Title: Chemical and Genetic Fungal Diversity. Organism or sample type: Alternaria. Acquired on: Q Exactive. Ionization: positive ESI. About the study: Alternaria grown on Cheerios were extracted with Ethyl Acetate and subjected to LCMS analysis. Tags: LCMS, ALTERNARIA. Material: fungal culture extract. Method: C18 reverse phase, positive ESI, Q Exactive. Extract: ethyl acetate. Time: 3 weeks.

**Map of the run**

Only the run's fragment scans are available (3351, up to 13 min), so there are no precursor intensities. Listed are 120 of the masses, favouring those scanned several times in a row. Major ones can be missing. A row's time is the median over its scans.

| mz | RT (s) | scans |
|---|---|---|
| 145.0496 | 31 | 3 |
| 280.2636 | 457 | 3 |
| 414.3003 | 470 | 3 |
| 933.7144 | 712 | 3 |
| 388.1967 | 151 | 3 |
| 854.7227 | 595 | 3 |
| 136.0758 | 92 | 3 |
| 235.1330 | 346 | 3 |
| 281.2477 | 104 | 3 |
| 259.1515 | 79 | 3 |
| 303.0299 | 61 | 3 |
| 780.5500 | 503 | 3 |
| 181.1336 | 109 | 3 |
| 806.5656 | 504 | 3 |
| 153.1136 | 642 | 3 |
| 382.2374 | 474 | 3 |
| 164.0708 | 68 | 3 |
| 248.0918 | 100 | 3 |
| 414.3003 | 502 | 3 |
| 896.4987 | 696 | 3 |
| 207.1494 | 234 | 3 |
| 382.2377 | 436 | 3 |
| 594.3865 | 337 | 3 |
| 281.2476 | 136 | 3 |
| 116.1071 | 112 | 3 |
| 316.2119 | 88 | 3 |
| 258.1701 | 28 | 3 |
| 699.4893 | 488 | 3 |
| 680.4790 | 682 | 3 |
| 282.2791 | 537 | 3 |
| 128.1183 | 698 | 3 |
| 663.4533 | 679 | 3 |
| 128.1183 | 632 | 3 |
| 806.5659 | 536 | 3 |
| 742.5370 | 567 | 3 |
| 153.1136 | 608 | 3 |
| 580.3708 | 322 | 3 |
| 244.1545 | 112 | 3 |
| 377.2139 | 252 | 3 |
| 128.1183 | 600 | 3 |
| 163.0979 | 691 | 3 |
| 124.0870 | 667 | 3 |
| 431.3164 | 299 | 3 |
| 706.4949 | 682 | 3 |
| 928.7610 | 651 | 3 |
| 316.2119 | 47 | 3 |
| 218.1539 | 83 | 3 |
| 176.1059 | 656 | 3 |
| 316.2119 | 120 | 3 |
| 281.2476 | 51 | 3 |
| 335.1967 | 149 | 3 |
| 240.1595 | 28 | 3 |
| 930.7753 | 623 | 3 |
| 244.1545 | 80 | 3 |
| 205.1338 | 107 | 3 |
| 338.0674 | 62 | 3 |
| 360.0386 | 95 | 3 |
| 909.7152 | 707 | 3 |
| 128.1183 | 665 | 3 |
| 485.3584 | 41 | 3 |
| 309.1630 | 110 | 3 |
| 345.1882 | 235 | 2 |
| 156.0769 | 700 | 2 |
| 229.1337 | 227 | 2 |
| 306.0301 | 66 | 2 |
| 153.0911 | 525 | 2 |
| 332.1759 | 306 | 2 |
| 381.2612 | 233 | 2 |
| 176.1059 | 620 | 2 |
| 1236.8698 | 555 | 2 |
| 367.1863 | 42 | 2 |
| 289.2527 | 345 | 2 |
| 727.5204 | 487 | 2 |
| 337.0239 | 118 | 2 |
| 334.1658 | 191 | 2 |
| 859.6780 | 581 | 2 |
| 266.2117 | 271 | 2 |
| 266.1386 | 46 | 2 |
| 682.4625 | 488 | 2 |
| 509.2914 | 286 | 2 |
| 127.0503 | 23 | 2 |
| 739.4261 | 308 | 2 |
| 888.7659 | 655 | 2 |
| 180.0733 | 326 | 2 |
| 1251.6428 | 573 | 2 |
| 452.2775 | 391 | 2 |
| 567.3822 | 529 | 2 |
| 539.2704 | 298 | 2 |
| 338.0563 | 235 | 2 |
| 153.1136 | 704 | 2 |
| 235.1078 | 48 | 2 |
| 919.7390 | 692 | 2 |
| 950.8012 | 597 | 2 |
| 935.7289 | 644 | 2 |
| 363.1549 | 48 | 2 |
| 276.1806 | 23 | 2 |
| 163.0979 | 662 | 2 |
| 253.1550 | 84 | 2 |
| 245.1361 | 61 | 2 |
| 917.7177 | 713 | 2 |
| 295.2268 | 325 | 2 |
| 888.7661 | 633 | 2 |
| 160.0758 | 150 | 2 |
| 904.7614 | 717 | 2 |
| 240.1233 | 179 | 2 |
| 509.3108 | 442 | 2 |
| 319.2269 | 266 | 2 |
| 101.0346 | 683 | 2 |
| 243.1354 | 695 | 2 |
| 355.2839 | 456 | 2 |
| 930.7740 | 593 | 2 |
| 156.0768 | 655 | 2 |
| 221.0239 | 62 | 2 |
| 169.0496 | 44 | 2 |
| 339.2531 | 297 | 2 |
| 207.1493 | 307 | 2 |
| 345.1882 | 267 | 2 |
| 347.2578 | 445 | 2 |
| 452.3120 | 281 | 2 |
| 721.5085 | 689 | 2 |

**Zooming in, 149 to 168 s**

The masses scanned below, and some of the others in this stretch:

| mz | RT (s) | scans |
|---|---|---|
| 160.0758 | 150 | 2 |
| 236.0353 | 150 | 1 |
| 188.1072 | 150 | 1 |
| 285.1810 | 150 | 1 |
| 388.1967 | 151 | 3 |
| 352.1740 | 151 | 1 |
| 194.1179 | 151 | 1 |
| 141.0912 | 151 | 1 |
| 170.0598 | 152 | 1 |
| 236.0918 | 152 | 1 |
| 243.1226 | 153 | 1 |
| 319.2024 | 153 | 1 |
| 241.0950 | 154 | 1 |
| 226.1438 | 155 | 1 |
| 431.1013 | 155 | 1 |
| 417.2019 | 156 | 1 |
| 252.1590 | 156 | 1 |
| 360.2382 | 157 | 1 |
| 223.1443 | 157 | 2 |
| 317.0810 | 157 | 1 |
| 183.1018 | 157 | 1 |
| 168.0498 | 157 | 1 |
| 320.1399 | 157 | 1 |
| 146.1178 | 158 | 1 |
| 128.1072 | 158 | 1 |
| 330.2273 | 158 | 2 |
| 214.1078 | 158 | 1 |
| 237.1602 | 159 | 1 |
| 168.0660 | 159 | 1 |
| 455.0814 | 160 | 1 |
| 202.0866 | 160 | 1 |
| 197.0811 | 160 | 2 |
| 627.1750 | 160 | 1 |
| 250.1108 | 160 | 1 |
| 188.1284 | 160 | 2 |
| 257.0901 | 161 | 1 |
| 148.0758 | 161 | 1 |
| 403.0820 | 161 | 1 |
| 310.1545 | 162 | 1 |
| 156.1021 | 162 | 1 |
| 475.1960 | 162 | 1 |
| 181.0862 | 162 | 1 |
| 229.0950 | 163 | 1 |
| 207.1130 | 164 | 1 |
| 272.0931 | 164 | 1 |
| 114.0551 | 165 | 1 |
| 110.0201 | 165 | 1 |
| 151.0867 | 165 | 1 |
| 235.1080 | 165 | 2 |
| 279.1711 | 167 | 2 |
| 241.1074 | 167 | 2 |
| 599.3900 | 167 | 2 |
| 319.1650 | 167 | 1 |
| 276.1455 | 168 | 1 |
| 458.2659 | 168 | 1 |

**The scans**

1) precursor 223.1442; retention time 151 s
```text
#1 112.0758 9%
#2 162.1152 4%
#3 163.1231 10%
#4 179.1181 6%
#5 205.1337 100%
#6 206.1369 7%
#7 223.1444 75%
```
The ion is C12H19N2O2+.
Fragment ions: m/z 112.0758 C6H10NO+; m/z 163.1231 C10H15N2+; m/z 179.1181 C10H15N2O+; m/z 205.1337 C12H17N2O+; m/z 223.1444 C12H19N2O2+ (precursor)

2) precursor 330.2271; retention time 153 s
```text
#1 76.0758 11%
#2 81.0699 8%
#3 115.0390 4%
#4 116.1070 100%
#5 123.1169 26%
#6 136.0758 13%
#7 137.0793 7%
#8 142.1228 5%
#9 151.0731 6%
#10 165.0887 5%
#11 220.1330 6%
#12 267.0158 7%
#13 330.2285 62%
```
Likely formula C17H31NO5 ([M+H]+, ion C17H32NO5+). Class: Fatty Acyls.
Ranked candidates for C17H31NO5 [M+H]+: COCCN1C(C)(C)CC(OC(=O)CCCC(=O)O)CC1(C)C (in silico), p=9%; COCCN1C(C)(C)CC(OC(=O)CCC(=O)OC)CC1(C)C (in silico), p=6%; not listed, p=85%
Fragment ions: m/z 76.0758 C3H10NO+; m/z 81.0699 C6H9+; m/z 115.0390 C5H7O3+; m/z 116.1070 C6H14NO+; m/z 123.1169 C9H15+; m/z 136.0758 C8H10NO+; m/z 142.1228 C8H16NO+; m/z 330.2285 C17H32NO5+ (precursor)

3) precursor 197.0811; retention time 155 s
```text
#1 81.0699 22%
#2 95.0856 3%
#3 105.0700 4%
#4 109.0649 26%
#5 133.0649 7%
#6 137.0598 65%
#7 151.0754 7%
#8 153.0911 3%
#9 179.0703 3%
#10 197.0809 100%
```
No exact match. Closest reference: Terrein, CCCC1CC(=O)C(=O)C1=O ([M+H]+ 155.0703), shifted by +42.0106 (+C2H2O). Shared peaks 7, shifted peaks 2. So [M+H]+ of C10H12O4. Probably an acetyl group added; the site is not known. The link is tentative.
Fragment ions: m/z 81.0699 C6H9+; m/z 109.0649 C7H9O+; m/z 133.0649 C9H9O+; m/z 137.0598 C8H9O2+; m/z 151.0754 C9H11O2+; m/z 179.0703 C10H11O3+; m/z 197.0809 C10H13O4+ (precursor)

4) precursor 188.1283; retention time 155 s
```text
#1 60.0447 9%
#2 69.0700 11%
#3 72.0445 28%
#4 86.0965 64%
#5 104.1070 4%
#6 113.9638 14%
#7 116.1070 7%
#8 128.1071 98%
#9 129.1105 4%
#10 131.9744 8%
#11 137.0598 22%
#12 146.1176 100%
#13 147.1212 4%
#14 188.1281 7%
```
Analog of N-(5-acetamidopentyl)acetamide (CC(=O)NCCCCCNC(C)=O); mass difference +0.9840, +O -HN. 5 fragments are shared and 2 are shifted. So [M+H]+ of C9H17NO3. Reads as NH replaced by O (such as amide to acid). The scaffold is a hypothesis.
Fragment ions: m/z 60.0447 C2H6NO+; m/z 69.0700 C5H9+; m/z 72.0445 C3H6NO+; m/z 86.0965 C5H12N+; m/z 104.1070 C5H14NO+; m/z 128.1071 C7H14NO+; m/z 146.1176 C7H16NO2+; m/z 188.1281 C9H18NO3+ (precursor)

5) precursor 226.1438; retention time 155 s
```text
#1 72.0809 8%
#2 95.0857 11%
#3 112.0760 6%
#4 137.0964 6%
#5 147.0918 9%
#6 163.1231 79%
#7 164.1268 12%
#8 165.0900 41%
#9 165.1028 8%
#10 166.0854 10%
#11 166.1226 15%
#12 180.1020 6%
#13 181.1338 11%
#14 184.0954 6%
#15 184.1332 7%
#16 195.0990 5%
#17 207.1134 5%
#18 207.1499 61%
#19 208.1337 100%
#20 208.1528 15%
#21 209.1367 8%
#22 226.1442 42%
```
Likely formula C12H19NO3 ([M+H]+, ion C12H20NO3+).

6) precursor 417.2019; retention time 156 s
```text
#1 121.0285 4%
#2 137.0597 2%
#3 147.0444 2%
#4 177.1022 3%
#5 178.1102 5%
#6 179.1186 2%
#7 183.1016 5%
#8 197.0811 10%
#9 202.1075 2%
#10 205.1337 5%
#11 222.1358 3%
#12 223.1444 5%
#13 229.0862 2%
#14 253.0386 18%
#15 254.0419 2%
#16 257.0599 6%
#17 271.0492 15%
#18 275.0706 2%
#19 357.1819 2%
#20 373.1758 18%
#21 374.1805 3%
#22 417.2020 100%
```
Ion formula probably C22H29N2O6+.
Fragment ions: m/z 121.0285 C7H5O2+; m/z 137.0597 C8H9O2+; m/z 147.0444 C9H7O2+; m/z 177.1022 C10H13N2O+; m/z 178.1102 C10H14N2O+•; m/z 179.1186 C10H15N2O+; m/z 183.1016 C10H15O3+; m/z 197.0811 C10H13O4+; m/z 202.1075 C9H16NO4+; m/z 205.1337 C12H17N2O+; m/z 222.1358 C12H18N2O2+•; m/z 223.1444 C12H19N2O2+; m/z 229.0862 C14H13O3+; m/z 357.1819 C20H25N2O4+; m/z 373.1758 C20H25N2O5+; m/z 417.2020 C22H29N2O6+ (precursor)

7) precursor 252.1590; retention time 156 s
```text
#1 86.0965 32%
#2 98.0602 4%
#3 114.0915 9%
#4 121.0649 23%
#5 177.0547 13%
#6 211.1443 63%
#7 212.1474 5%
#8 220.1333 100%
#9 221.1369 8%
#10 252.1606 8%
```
Ion formula probably C14H22NO3+.
Fragment ions: m/z 86.0965 C5H12N+; m/z 98.0602 C5H8NO+; m/z 114.0915 C6H12NO+; m/z 121.0649 C8H9O+; m/z 220.1333 C13H18NO2+; m/z 252.1606 C14H22NO3+ (precursor)

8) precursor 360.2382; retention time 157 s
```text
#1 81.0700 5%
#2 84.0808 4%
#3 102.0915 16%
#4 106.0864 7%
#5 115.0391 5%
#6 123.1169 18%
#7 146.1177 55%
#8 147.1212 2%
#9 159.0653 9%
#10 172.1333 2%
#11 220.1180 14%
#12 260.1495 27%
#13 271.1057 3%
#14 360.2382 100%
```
Likely formula C18H33NO6 ([M+H]+, ion C18H34NO6+). Class: Fatty Acyls.
Ranked candidates for C18H33NO6 [M+H]+: COC(=O)CCC(=O)OCCOCCN1C(C)(C)CC(O)CC1(C)C (in silico), p=13%; COC(=O)CCC(=O)OC1CC(C)(C)N(OCC(C)(C)O)C(C)(C)C1, p=7%; not listed, p=80%
Fragment ions: m/z 81.0700 C6H9+; m/z 84.0808 C5H10N+; m/z 102.0915 C5H12NO+; m/z 106.0864 C4H12NO2+; m/z 115.0391 C5H7O3+; m/z 123.1169 C9H15+; m/z 146.1177 C7H16NO2+; m/z 159.0653 C7H11O4+; m/z 172.1333 C9H18NO2+; m/z 220.1180 C9H18NO5+; m/z 260.1495 C12H22NO5+; m/z 360.2382 C18H34NO6+ (precursor)

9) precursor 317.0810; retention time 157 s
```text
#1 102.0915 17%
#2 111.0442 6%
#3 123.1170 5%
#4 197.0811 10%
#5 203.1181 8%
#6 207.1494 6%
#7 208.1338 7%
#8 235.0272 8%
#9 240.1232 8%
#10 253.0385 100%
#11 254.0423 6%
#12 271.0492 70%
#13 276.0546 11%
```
Fragments with one fitting formula: 111.0442 C6H7O2+, 102.0915 C5H12NO+. No formula scored well. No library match.

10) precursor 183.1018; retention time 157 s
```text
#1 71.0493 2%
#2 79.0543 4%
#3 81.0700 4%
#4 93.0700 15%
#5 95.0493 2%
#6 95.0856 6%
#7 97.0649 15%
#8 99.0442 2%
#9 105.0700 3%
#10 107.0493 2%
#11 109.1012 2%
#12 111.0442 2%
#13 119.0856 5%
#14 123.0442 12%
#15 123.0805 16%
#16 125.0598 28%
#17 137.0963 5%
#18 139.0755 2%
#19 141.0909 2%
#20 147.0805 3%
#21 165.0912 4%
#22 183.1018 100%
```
The ion is C10H15O3+.
Fragment ions: m/z 71.0493 C4H7O+; m/z 79.0543 C6H7+; m/z 81.0700 C6H9+; m/z 93.0700 C7H9+; m/z 95.0493 C6H7O+; m/z 95.0856 C7H11+; m/z 97.0649 C6H9O+; m/z 99.0442 C5H7O2+; m/z 105.0700 C8H9+; m/z 107.0493 C7H7O+; m/z 109.1012 C8H13+; m/z 111.0442 C6H7O2+; m/z 119.0856 C9H11+; m/z 123.0442 C7H7O2+; m/z 123.0805 C8H11O+; m/z 125.0598 C7H9O2+; m/z 137.0963 C9H13O+; m/z 139.0755 C8H11O2+; m/z 141.0909 C8H13O2+; m/z 147.0805 C10H11O+; m/z 165.0912 C10H13O2+; m/z 183.1018 C10H15O3+ (precursor)

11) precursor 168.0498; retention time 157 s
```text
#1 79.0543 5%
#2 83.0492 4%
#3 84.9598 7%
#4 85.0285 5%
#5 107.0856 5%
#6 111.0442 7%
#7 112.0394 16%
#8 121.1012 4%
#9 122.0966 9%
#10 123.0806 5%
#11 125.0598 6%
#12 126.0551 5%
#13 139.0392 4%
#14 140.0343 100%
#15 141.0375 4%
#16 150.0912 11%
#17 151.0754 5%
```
No formula scored well. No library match.

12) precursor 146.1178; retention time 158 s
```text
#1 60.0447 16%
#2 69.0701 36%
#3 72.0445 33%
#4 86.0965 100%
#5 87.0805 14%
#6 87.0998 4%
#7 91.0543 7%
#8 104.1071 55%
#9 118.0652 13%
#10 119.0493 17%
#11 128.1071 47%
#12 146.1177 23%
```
The ion is C7H16NO2+. Possibly formed in the source.
Fragment ions: m/z 60.0447 C2H6NO+; m/z 69.0701 C5H9+; m/z 72.0445 C3H6NO+; m/z 86.0965 C5H12N+; m/z 87.0805 C5H11O+; m/z 104.1071 C5H14NO+; m/z 128.1071 C7H14NO+; m/z 146.1177 C7H16NO2+ (precursor)

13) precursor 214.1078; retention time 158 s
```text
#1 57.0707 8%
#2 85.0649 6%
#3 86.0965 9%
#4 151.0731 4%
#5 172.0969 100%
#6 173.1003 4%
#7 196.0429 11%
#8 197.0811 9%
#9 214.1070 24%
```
The ion is C10H16NO4+.
Fragment ions: m/z 57.0707 C4H9+; m/z 85.0649 C5H9O+; m/z 86.0965 C5H12N+; m/z 172.0969 C8H14NO3+; m/z 197.0811 C10H13O4+; m/z 214.1070 C10H16NO4+ (precursor)

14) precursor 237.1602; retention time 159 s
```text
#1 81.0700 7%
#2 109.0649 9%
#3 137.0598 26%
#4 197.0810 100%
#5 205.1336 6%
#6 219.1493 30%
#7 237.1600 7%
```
Ion formula probably C13H21N2O2+. Some main peaks are unassigned, so the spectrum may be mixed.

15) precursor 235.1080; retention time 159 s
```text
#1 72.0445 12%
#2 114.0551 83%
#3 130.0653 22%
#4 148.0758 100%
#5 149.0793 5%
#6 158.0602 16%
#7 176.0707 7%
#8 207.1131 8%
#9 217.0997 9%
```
Tentatively N-[3-(2-formamidophenyl)-3-oxopropyl]acetamide, CC(=O)NCCC(=O)c1ccccc1NC=O (C12H14N2O3, [M+H]+). Class: Organooxygen compounds.
Ranked candidates for C12H14N2O3 [M+H]+: N-[3-(2-formamidophenyl)-3-oxopropyl]acetamide, CC(=O)NCCC(=O)c1ccccc1NC=O, p=64%; not listed, p=36%
Fragment ions: m/z 72.0445 C3H6NO+; m/z 114.0551 C5H8NO2+; m/z 130.0653 C9H8N+; m/z 148.0758 C9H10NO+; m/z 158.0602 C10H8NO+; m/z 176.0707 C10H10NO2+; m/z 207.1131 C11H15N2O2+

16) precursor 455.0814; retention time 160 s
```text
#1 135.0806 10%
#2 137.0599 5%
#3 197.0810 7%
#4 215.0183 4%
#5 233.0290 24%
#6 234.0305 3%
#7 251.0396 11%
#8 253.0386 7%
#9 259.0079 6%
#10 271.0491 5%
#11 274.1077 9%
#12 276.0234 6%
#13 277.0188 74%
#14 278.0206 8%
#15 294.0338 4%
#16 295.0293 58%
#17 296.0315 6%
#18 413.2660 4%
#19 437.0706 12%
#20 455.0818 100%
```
Losses from the precursor: H2O to 437.0706. Formula candidates: C13H20N4O12P+ 0.55. If right, neutral C13H19N4O12P, [M+H]+. Under C13H20N4O12P+: peaks explained: 437.0706 C13H18N4O11P+, 294.0338 C4H13N3O10P+, 276.0234 C4H11N3O9P+, 197.0810 C10H13O4+, 137.0599 C8H9O2+, 135.0806 C9H11O+. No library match.

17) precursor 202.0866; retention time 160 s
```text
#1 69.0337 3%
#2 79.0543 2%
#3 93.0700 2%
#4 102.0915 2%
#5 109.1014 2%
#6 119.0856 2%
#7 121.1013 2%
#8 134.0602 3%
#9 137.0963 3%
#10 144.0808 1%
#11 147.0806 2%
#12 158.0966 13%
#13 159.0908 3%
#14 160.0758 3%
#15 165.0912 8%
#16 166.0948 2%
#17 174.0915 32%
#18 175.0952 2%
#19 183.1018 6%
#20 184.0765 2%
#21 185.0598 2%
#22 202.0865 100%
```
Likely formula C12H11NO2 ([M+H]+, ion C12H12NO2+).
Fragment ions: m/z 69.0337 C4H5O+; m/z 79.0543 C6H7+; m/z 93.0700 C7H9+; m/z 119.0856 C9H11+; m/z 134.0602 C8H8NO+; m/z 144.0808 C10H10N+; m/z 147.0806 C10H11O+; m/z 158.0966 C11H12N+; m/z 160.0758 C10H10NO+; m/z 174.0915 C11H12NO+; m/z 184.0765 C12H10NO+; m/z 185.0598 C12H9O2+; m/z 202.0865 C12H12NO2+ (precursor)

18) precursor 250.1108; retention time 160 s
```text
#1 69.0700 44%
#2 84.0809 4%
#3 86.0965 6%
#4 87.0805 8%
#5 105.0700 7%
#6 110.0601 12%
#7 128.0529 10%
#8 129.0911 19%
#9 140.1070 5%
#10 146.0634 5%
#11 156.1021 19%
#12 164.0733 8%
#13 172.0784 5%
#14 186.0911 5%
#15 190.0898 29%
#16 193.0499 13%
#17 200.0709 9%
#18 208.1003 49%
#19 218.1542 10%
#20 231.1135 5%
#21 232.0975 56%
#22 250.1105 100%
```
Likely formula C10H19NO4S ([M+H]+, ion C10H20NO4S+).
Fragment ions: m/z 69.0700 C5H9+; m/z 84.0809 C5H10N+; m/z 86.0965 C5H12N+; m/z 87.0805 C5H11O+; m/z 105.0700 C8H9+; m/z 110.0601 C6H8NO+; m/z 128.0529 C6H10NS+; m/z 129.0911 C7H13O2+; m/z 140.1070 C8H14NO+; m/z 146.0634 C6H12NOS+; m/z 156.1021 C8H14NO2+; m/z 164.0733 C6H14NO2S+; m/z 172.0784 C8H14NOS+; m/z 190.0898 C8H16NO2S+; m/z 208.1003 C8H18NO3S+; m/z 250.1105 C10H20NO4S+ (precursor)

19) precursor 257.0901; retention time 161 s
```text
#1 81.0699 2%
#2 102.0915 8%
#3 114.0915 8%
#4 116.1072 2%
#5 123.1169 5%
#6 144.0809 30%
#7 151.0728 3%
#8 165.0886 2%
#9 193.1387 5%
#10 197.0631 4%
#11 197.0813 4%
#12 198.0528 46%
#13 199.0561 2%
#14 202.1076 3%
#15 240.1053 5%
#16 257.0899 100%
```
Appears at about the same time as scan 15, and the two masses fit one molecule, C12H14N2O3, as [M+H]+ there and [M+Na]+ here. Tentatively N-[3-(2-formamidophenyl)-3-oxopropyl]acetamide, CC(=O)NCCC(=O)c1ccccc1NC=O (C12H14N2O3, [M+Na]+). Class: Organooxygen compounds. This ion alone may not settle the call.
Fragment ions: m/z 81.0699 C6H9+; m/z 114.0915 C6H12NO+; m/z 144.0809 C10H10N+; m/z 198.0528 C10H9NNaO2+; m/z 257.0899 C12H14N2NaO3+ (precursor)

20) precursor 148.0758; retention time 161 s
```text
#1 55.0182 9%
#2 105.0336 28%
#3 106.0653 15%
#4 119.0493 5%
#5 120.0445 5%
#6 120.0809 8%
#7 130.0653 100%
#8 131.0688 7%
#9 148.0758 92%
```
The ion is C9H10NO+. Possibly formed in the source.
Fragment ions: m/z 55.0182 C3H3O+; m/z 105.0336 C7H5O+; m/z 106.0653 C7H8N+; m/z 119.0493 C8H7O+; m/z 120.0445 C7H6NO+; m/z 120.0809 C8H10N+; m/z 130.0653 C9H8N+; m/z 148.0758 C9H10NO+ (precursor)

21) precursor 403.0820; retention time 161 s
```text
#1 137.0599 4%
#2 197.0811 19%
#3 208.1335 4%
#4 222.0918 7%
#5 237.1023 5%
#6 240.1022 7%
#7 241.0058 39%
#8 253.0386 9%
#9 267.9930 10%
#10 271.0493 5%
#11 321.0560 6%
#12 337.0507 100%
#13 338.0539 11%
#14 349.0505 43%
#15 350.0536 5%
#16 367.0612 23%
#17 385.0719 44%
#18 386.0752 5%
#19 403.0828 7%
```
Likely metal adduct ion.

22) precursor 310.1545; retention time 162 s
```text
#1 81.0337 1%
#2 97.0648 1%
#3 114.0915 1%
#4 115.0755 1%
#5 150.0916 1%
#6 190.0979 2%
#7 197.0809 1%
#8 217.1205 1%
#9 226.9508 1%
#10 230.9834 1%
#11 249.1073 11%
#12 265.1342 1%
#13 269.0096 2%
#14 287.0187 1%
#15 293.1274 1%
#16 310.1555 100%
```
Fragments with one fitting formula: 150.0916 C9H12NO+, 115.0755 C6H11O2+, 114.0915 C6H12NO+, 97.0648 C6H9O+, 81.0337 C5H5O+. No formula scored well. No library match.

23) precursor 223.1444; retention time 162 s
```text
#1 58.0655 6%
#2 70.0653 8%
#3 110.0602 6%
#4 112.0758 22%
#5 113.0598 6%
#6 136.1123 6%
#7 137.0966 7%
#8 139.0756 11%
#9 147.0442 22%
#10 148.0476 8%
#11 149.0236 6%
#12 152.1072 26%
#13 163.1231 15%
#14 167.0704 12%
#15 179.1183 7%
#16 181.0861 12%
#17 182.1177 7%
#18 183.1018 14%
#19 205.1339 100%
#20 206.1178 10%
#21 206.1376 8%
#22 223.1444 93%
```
The ion is C12H19N2O2+.
Fragment ions: m/z 58.0655 C3H8N+; m/z 70.0653 C4H8N+; m/z 110.0602 C6H8NO+; m/z 112.0758 C6H10NO+; m/z 113.0598 C6H9O2+; m/z 136.1123 C9H14N+; m/z 137.0966 C9H13O+; m/z 139.0756 C8H11O2+; m/z 152.1072 C9H14NO+; m/z 163.1231 C10H15N2+; m/z 179.1183 C10H15N2O+; m/z 182.1177 C10H16NO2+; m/z 205.1339 C12H17N2O+; m/z 206.1178 C12H16NO2+; m/z 223.1444 C12H19N2O2+ (precursor)

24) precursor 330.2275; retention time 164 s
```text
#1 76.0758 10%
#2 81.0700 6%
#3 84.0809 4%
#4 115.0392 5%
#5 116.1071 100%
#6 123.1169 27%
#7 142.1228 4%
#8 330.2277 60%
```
Likely formula C17H31NO5 ([M+H]+, ion C17H32NO5+). Class: Fatty Acyls.
Ranked candidates for C17H31NO5 [M+H]+: COCCN1C(C)(C)CC(OC(=O)CCCC(=O)O)CC1(C)C (in silico), p=9%; COCCN1C(C)(C)CC(OC(=O)CCC(=O)OC)CC1(C)C (in silico), p=6%; not listed, p=85%
Fragment ions: m/z 76.0758 C3H10NO+; m/z 81.0700 C6H9+; m/z 84.0809 C5H10N+; m/z 115.0392 C5H7O3+; m/z 116.1071 C6H14NO+; m/z 123.1169 C9H15+; m/z 142.1228 C8H16NO+; m/z 330.2277 C17H32NO5+ (precursor)

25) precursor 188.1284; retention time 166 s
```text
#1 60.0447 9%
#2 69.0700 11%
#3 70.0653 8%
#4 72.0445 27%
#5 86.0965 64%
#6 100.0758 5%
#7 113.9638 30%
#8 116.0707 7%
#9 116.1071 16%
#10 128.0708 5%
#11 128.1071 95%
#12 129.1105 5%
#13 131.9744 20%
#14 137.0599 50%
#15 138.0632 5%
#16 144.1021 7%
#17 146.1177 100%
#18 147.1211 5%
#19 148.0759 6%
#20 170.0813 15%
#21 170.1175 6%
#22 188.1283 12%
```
Likely formula C9H17NO3 ([M+H]+, ion C9H18NO3+). Class: Carboxylic acids and derivatives.
Ranked candidates for C9H17NO3 [M+H]+: 5-acetamidopentyl acetate, CC(=O)NCCCCCOC(C)=O, p=28%; not listed, p=72%
Fragment ions: m/z 60.0447 C2H6NO+; m/z 69.0700 C5H9+; m/z 70.0653 C4H8N+; m/z 72.0445 C3H6NO+; m/z 86.0965 C5H12N+; m/z 100.0758 C5H10NO+; m/z 116.0707 C5H10NO2+; m/z 116.1071 C6H14NO+; m/z 128.0708 C6H10NO2+; m/z 128.1071 C7H14NO+; m/z 144.1021 C7H14NO2+; m/z 146.1177 C7H16NO2+; m/z 170.1175 C9H16NO2+; m/z 188.1283 C9H18NO3+ (precursor)

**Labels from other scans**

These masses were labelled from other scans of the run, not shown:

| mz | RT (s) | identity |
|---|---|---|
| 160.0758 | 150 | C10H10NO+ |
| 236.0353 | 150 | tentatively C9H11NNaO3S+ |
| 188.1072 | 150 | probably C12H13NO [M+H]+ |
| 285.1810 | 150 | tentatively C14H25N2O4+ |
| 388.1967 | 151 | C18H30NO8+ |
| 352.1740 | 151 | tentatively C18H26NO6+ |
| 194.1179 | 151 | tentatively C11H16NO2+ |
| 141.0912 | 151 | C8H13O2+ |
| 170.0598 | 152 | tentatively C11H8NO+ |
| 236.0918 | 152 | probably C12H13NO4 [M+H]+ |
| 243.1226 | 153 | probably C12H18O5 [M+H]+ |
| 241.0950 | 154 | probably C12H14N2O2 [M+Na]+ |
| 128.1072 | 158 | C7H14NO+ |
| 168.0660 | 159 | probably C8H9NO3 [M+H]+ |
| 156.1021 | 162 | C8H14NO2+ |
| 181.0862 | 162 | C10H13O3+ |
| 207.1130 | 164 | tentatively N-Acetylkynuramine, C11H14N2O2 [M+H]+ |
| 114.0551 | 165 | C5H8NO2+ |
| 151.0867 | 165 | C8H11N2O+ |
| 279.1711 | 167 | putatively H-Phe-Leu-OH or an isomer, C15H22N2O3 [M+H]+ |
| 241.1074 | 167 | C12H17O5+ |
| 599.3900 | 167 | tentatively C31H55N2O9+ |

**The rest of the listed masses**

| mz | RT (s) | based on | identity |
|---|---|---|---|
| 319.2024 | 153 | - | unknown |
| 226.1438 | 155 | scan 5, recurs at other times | probably C12H19NO3 [M+H]+ (perhaps background, or a peak's tail) |
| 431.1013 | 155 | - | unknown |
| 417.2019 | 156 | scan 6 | tentatively C22H29N2O6+ |
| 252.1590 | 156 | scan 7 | tentatively C14H22NO3+ |
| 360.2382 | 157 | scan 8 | probably C18H33NO6 [M+H]+ |
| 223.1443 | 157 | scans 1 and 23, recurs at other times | C12H19N2O2+ (perhaps background, or a peak's tail) |
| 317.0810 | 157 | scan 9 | unknown |
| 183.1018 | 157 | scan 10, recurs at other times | C10H15O3+ (perhaps background, or a peak's tail) |
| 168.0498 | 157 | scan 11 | unknown |
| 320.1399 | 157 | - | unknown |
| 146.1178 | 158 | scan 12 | C7H16NO2+ |
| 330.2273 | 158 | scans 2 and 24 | probably C17H31NO5 [M+H]+ |
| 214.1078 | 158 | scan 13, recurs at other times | C10H16NO4+ (perhaps background, or a peak's tail) |
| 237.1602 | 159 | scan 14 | tentatively C13H21N2O2+ (the spectrum may be mixed) |
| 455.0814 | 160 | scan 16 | unknown |
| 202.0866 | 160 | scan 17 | probably C12H11NO2 [M+H]+ |
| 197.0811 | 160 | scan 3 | probably C10H12O4 [M+H]+ |
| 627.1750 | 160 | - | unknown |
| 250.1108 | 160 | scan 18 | probably C10H19NO4S [M+H]+ |
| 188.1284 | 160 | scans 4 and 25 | probably C9H17NO3 [M+H]+ |
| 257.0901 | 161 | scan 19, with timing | probably [M+Na]+ of the molecule that gives 235.1080 (C12H14N2O3) |
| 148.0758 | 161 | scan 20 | C9H10NO+ |
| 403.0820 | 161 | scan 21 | probably a metal adduct ion |
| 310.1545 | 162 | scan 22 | unknown |
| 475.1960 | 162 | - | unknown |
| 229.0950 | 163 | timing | probably [M+Na]+ of the molecule that gives 207.1130 (tentatively N-Acetylkynuramine) |
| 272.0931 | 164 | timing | probably [M+Na]+ of the molecule that gives 250.1108 (C10H19NO4S) |
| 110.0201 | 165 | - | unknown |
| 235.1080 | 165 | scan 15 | tentatively N-[3-(2-formamidophenyl)-3-oxopropyl]acetamide, C12H14N2O3 [M+H]+ |
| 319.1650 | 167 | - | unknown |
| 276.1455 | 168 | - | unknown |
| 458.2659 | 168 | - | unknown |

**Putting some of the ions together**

- At 160 s, 2 masses probably come from one molecule, C10H19NO4S: 250.1108 [M+H]+ and 272.0931 [M+Na]+.
- At 164 s, 2 masses probably come from one molecule, tentatively N-Acetylkynuramine (C11H14N2O2): 207.1130 [M+H]+ and 229.0950 [M+Na]+.
- At 165 s, 2 masses probably come from one molecule, tentatively N-[3-(2-formamidophenyl)-3-oxopropyl]acetamide (C12H14N2O3): 235.1080 [M+H]+ and 257.0901 [M+Na]+.